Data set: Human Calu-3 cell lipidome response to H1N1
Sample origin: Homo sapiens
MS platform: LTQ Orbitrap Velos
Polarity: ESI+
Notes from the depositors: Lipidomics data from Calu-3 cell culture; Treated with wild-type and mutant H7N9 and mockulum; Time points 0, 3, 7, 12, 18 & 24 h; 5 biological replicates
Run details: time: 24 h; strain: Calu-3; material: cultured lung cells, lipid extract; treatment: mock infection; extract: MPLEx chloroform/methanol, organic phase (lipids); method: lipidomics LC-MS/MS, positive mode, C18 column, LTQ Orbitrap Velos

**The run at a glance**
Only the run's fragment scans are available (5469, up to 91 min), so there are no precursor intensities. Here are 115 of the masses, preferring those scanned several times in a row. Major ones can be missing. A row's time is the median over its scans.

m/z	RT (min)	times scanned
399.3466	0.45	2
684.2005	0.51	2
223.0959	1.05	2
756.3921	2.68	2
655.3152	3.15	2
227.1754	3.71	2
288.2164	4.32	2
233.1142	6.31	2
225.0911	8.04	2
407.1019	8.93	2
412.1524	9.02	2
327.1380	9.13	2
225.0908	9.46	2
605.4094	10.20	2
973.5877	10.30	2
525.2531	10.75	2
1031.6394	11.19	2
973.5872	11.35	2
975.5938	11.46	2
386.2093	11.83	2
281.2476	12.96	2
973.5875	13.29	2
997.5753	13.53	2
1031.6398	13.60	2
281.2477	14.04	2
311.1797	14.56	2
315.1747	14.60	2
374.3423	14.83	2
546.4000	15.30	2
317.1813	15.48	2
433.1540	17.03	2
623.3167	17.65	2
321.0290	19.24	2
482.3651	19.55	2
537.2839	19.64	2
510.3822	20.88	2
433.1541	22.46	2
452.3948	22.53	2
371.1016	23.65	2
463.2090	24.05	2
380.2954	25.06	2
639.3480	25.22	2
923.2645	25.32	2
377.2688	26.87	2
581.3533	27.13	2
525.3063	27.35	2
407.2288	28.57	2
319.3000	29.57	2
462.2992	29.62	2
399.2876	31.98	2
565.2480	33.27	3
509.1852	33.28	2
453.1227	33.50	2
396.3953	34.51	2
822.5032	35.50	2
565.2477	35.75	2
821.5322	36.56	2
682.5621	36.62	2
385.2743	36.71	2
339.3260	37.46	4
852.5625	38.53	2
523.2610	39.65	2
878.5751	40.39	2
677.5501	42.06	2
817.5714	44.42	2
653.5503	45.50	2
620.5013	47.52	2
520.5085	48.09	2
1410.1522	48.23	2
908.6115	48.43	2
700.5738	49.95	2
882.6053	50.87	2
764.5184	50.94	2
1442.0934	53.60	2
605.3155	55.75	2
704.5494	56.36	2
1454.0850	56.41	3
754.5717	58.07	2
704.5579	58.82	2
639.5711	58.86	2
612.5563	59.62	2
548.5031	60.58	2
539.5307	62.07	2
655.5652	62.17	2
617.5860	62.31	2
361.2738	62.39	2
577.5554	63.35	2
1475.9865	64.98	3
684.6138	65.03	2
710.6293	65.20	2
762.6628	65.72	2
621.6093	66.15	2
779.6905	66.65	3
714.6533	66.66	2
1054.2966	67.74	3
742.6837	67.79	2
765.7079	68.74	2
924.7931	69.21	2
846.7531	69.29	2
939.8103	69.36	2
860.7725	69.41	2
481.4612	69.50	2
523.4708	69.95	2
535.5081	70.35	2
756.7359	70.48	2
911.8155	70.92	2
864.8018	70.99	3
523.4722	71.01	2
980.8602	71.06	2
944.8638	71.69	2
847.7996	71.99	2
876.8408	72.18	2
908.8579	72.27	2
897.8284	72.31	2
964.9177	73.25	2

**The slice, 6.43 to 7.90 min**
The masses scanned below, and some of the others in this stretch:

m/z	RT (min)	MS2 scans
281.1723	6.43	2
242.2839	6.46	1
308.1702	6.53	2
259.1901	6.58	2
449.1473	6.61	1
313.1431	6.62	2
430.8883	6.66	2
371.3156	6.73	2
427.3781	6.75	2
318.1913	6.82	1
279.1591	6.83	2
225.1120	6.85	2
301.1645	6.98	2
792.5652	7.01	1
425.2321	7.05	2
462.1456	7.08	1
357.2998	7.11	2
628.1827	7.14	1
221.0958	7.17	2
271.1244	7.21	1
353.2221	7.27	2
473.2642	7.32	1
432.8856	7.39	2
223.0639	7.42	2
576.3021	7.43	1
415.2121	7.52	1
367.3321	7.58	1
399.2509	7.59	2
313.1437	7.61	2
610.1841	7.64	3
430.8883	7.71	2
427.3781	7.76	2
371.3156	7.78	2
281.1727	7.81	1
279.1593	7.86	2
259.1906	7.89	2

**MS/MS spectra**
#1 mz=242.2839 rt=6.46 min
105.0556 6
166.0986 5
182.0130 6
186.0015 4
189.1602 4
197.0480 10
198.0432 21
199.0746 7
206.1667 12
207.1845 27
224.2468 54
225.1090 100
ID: Tentative composition C16H36N+. Much of the strong signal is not assigned to this ion.

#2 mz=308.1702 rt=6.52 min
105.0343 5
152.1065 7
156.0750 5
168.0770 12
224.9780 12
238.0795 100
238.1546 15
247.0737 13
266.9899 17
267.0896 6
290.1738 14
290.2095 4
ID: Tentative composition C13H26NO7+. This spectrum alone may not be enough to confirm it. Much of the strong signal is not assigned to this ion.

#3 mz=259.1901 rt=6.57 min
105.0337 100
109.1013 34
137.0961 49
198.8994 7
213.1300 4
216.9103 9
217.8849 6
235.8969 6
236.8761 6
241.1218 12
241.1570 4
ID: Tentative formulas, best first: C14H27O4+, score 0.52. Top candidate: [M+H]+ of C14H26O4. Assuming C14H27O4+: fragments: 137.0961 C9H13O+, 109.1013 C8H13+, 105.0337 C7H5O+. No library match.

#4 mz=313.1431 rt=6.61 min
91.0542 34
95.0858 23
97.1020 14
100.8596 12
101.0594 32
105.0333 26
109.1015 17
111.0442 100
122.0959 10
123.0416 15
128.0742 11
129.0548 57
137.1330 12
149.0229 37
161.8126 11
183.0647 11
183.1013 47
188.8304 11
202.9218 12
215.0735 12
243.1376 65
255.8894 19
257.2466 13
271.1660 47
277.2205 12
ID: Tentative composition C19H21O4+. (p = 0.66).
Annotated peaks:
  m/z 91.0542 C7H7+
  m/z 95.0858 C7H11+
  m/z 97.1020 C7H13+
  m/z 101.0594 C5H9O2+
  m/z 105.0333 C7H5O+
  m/z 109.1015 C8H13+
  m/z 111.0442 C6H7O2+
  m/z 129.0548 C6H9O3+
  m/z 149.0229 C8H5O3+
  m/z 183.0647 C9H11O4+
  m/z 183.1013 C10H15O3+
  m/z 243.1376 C16H19O2+ (loss of C3H2O2)

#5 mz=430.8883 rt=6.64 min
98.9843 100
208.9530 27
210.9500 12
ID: Likely inorganic or metal-containing ion. (p = 0.80)

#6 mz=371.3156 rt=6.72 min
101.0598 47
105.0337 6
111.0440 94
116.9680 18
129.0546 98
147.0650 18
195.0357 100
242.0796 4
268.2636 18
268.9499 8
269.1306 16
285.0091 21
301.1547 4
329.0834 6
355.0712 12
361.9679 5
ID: Ion formula C22H43O4+; adduct and structure open. (p = 0.98).
Annotated peaks:
  m/z 101.0598 C5H9O2+
  m/z 105.0337 C7H5O+
  m/z 111.0440 C6H7O2+
  m/z 129.0546 C6H9O3+
  m/z 147.0650 C6H11O4+

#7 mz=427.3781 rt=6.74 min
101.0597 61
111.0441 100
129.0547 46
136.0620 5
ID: C26H51O4+; most likely C26H50O4 as [M+H]+. No structure assigned. (p = 0.98).
Ranked candidates for C26H50O4 [M+H]+:
  bis(8-methylnonyl) hexanedioate, CC(C)CCCCCCCOC(=O)CCCCC(=O)OCCCCCCCC(C)C, p=0.21
  didecyl hexanedioate, CCCCCCCCCCOC(=O)CCCCC(=O)OCCCCCCCCCC, p=0.08
  bis(5-methyl-2-propan-2-ylhexyl) hexanedioate, CC(C)CCC(COC(=O)CCCCC(=O)OCC(CCC(C)C)C(C)C)C(C)C, p=0.03
  none of these, p=0.68
Annotated peaks:
  m/z 101.0597 C5H9O2+
  m/z 111.0441 C6H7O2+
  m/z 129.0547 C6H9O3+

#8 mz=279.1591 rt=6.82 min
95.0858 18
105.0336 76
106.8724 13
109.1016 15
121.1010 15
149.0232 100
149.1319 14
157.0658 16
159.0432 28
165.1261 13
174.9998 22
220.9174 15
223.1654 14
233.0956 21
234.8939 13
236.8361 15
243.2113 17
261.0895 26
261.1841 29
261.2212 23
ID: C16H23O4+; most likely C16H22O4 as [M+H]+. No structure assigned.

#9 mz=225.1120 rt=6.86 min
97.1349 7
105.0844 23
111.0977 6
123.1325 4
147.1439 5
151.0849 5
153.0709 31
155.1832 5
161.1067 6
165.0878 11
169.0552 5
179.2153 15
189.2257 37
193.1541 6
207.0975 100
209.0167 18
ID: Tentative composition C12H17O4+.

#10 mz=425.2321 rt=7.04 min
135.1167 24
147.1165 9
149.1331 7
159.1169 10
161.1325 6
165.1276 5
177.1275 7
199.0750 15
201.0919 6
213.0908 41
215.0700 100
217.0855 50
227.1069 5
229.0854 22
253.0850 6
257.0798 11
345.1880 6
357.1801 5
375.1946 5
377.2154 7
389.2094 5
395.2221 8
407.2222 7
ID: Ion formula C26H33O5+; adduct and structure open. (p = 0.99).
Annotated peaks:
  m/z 135.1167 C10H15+
  m/z 147.1165 C11H15+
  m/z 149.1331 C11H17+
  m/z 159.1169 C12H15+
  m/z 161.1325 C12H17+
  m/z 165.1276 C11H17O+
  m/z 177.1275 C12H17O+
  m/z 199.0750 C13H11O2+
  m/z 201.0919 C13H13O2+
  m/z 213.0908 C14H13O2+
  m/z 215.0700 C13H11O3+
  m/z 217.0855 C13H13O3+
  m/z 227.1069 C15H15O2+
  m/z 229.0854 C14H13O3+
  m/z 253.0850 C16H13O3+
  m/z 257.0798 C15H13O4+
  m/z 375.1946 C25H27O3+
  m/z 389.2094 C26H29O3+ (loss of 2 H2O)
  m/z 395.2221 C25H31O4+ (loss of CH2O)
  m/z 407.2222 C26H31O4+ (loss of H2O)

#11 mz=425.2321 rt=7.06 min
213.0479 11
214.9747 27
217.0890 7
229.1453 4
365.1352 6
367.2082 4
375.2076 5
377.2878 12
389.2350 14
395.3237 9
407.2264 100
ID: Ion formula C26H33O5+; adduct and structure open. A better scan would help confirm this.

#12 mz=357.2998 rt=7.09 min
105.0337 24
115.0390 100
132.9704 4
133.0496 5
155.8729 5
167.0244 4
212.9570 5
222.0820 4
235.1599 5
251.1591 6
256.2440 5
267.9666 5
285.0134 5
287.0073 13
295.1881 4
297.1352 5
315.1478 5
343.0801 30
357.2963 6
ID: Tentative composition C21H41O4+. (p = 0.75).
Annotated peaks:
  m/z 105.0337 C7H5O+
  m/z 115.0390 C5H7O3+
  m/z 133.0496 C5H9O4+
  m/z 357.2963 C21H41O4+ precursor

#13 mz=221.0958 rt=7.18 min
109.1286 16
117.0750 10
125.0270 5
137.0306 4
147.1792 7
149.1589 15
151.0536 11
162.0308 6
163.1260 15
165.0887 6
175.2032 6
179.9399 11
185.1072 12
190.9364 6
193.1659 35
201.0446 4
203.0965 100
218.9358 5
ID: Ion formula C16H13O+; adduct and structure open. A better scan would help confirm this. Much of the strong signal is not assigned to this ion.

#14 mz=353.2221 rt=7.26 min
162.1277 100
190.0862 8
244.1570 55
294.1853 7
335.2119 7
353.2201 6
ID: Ion formula C22H29N2O2+; adduct and structure open. (p = 1.00).
Annotated peaks:
  m/z 162.1277 C11H16N+
  m/z 190.0862 C11H12NO2+
  m/z 244.1570 C15H20N2O+•
  m/z 294.1853 C20H24NO+ (loss of C2H5NO)
  m/z 335.2119 C22H27N2O+ (loss of H2O)
  m/z 353.2201 C22H29N2O2+ precursor

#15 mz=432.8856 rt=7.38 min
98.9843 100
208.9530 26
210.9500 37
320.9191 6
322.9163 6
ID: Likely inorganic or metal-containing ion. (p = 0.80)

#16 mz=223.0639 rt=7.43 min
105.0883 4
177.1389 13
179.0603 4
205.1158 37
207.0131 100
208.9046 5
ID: Likely siloxane background ion. A better scan would help confirm this. (p = 0.93)

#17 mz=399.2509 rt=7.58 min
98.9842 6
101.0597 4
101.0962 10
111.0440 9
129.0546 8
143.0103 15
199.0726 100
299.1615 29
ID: Level 3: C18H39O7P | [M+H]+ | Tri(butoxyethyl)phosphate or isomer | CCCCOCCOP(=O)(OCCOCCCC)OCCOCCCC.
Annotated peaks:
  m/z 98.9842 H4O4P+
  m/z 101.0962 C6H13O+
  m/z 143.0103 C2H8O5P+
  m/z 199.0726 C6H16O5P+
  m/z 299.1615 C12H28O6P+

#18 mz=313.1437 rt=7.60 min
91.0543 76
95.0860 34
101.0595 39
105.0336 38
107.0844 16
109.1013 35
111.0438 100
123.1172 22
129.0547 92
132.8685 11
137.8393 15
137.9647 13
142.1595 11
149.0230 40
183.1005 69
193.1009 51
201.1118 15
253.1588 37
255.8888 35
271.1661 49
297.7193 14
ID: C19H21O4+; most likely C19H20O4 as [M+H]+. No structure assigned. (p = 0.84).
Annotated peaks:
  m/z 91.0543 C7H7+
  m/z 95.0860 C7H11+
  m/z 101.0595 C5H9O2+
  m/z 105.0336 C7H5O+
  m/z 109.1013 C8H13+
  m/z 111.0438 C6H7O2+
  m/z 123.1172 C9H15+
  m/z 129.0547 C6H9O3+
  m/z 149.0230 C8H5O3+
  m/z 193.1009 C15H13+

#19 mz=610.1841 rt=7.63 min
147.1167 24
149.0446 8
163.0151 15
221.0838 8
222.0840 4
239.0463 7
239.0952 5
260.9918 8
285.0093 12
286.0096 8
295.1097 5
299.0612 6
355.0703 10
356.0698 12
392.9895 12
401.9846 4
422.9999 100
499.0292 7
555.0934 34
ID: Likely siloxane background ion. A better scan would help confirm this. (p = 0.93)

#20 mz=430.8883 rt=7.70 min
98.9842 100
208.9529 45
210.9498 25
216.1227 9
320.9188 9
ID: Likely inorganic or metal-containing ion. (p = 0.80)

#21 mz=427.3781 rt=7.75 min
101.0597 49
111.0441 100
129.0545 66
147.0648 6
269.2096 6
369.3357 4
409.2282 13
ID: C26H51O4+; most likely C26H50O4 as [M+H]+. No structure assigned. (p = 0.99). Likely class: Fatty Acyls.
Ranked candidates for C26H50O4 [M+H]+:
  bis(8-methylnonyl) hexanedioate, CC(C)CCCCCCCOC(=O)CCCCC(=O)OCCCCCCCC(C)C, p=0.21
  didecyl hexanedioate, CCCCCCCCCCOC(=O)CCCCC(=O)OCCCCCCCCCC, p=0.08
  bis(5-methyl-2-propan-2-ylhexyl) hexanedioate, CC(C)CCC(COC(=O)CCCCC(=O)OCC(CCC(C)C)C(C)C)C(C)C, p=0.03
  none of these, p=0.68
Annotated peaks:
  m/z 101.0597 C5H9O2+
  m/z 111.0441 C6H7O2+
  m/z 129.0545 C6H9O3+
  m/z 147.0648 C6H11O4+
  m/z 369.3357 C23H45O3+ (loss of C3H6O)

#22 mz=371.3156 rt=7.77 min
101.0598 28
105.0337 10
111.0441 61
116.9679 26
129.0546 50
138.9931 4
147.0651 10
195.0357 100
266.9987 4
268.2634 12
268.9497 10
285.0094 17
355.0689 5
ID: Ion formula C22H43O4+; adduct and structure open.

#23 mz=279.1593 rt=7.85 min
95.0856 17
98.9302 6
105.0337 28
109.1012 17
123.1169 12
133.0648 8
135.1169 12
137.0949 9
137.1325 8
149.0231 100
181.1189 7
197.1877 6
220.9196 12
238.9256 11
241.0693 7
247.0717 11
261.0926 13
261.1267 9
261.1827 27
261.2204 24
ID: C16H23O4+; most likely C16H22O4 as [M+H]+. No structure assigned. (p = 0.82). Likely class: Benzene and substituted derivatives.
Ranked candidates for C16H22O4 [M+H]+:
  Dibutyl phthalate, CCCCOC(=O)c1ccccc1C(=O)OCCCC, p=0.09
  Diisobutyl phthalate, CC(C)COC(=O)c1ccccc1C(=O)OCC(C)C, p=0.04
  none of these, p=0.87
Annotated peaks:
  m/z 95.0856 C7H11+
  m/z 105.0337 C7H5O+
  m/z 109.1012 C8H13+
  m/z 123.1169 C9H15+
  m/z 133.0648 C9H9O+
  m/z 135.1169 C10H15+
  m/z 137.1325 C10H17+
  m/z 149.0231 C8H5O3+

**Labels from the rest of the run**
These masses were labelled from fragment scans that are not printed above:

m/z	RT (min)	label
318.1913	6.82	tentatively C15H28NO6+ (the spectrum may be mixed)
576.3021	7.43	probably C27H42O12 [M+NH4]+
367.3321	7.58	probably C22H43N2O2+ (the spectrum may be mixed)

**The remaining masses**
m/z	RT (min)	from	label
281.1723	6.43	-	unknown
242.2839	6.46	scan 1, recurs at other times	tentatively C16H36N+ (the spectrum may be mixed) (perhaps background, or a peak's tail)
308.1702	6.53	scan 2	tentatively C13H26NO7+ (the spectrum may be mixed)
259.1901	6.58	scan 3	unknown
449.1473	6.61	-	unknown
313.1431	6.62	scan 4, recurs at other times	tentatively C19H21O4+ (perhaps background, or a peak's tail)
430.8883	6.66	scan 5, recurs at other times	probably an inorganic or metal-containing ion (perhaps background, or a peak's tail)
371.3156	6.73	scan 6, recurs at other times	C22H43O4+ (perhaps background, or a peak's tail)
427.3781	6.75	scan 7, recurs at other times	probably C26H50O4 [M+H]+ (perhaps background, or a peak's tail)
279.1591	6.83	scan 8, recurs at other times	probably C16H22O4 [M+H]+ (perhaps background, or a peak's tail)
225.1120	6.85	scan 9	tentatively C12H17O4+
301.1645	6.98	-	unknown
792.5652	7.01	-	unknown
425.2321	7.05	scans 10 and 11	C26H33O5+
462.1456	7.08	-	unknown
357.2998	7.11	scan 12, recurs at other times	tentatively C21H41O4+ (perhaps background, or a peak's tail)
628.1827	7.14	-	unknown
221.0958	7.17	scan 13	probably C16H13O+ (the spectrum may be mixed)
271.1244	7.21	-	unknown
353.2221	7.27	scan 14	C22H29N2O2+
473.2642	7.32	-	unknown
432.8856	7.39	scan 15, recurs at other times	probably an inorganic or metal-containing ion (perhaps background, or a peak's tail)
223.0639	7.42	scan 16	probably a siloxane background ion
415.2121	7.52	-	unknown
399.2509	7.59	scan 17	tentatively Tri(butoxyethyl)phosphate or an isomer, C18H39O7P [M+H]+, usually a lab contaminant
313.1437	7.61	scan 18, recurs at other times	probably C19H20O4 [M+H]+ (perhaps background, or a peak's tail)
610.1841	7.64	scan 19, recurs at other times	probably a siloxane background ion (perhaps background, or a peak's tail)
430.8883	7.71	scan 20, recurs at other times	probably an inorganic or metal-containing ion (perhaps background, or a peak's tail)
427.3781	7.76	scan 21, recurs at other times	probably C26H50O4 [M+H]+ (perhaps background, or a peak's tail)
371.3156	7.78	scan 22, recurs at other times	probably C22H43O4+ (perhaps background, or a peak's tail)
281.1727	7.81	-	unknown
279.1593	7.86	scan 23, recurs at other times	probably C16H22O4 [M+H]+ (perhaps background, or a peak's tail)
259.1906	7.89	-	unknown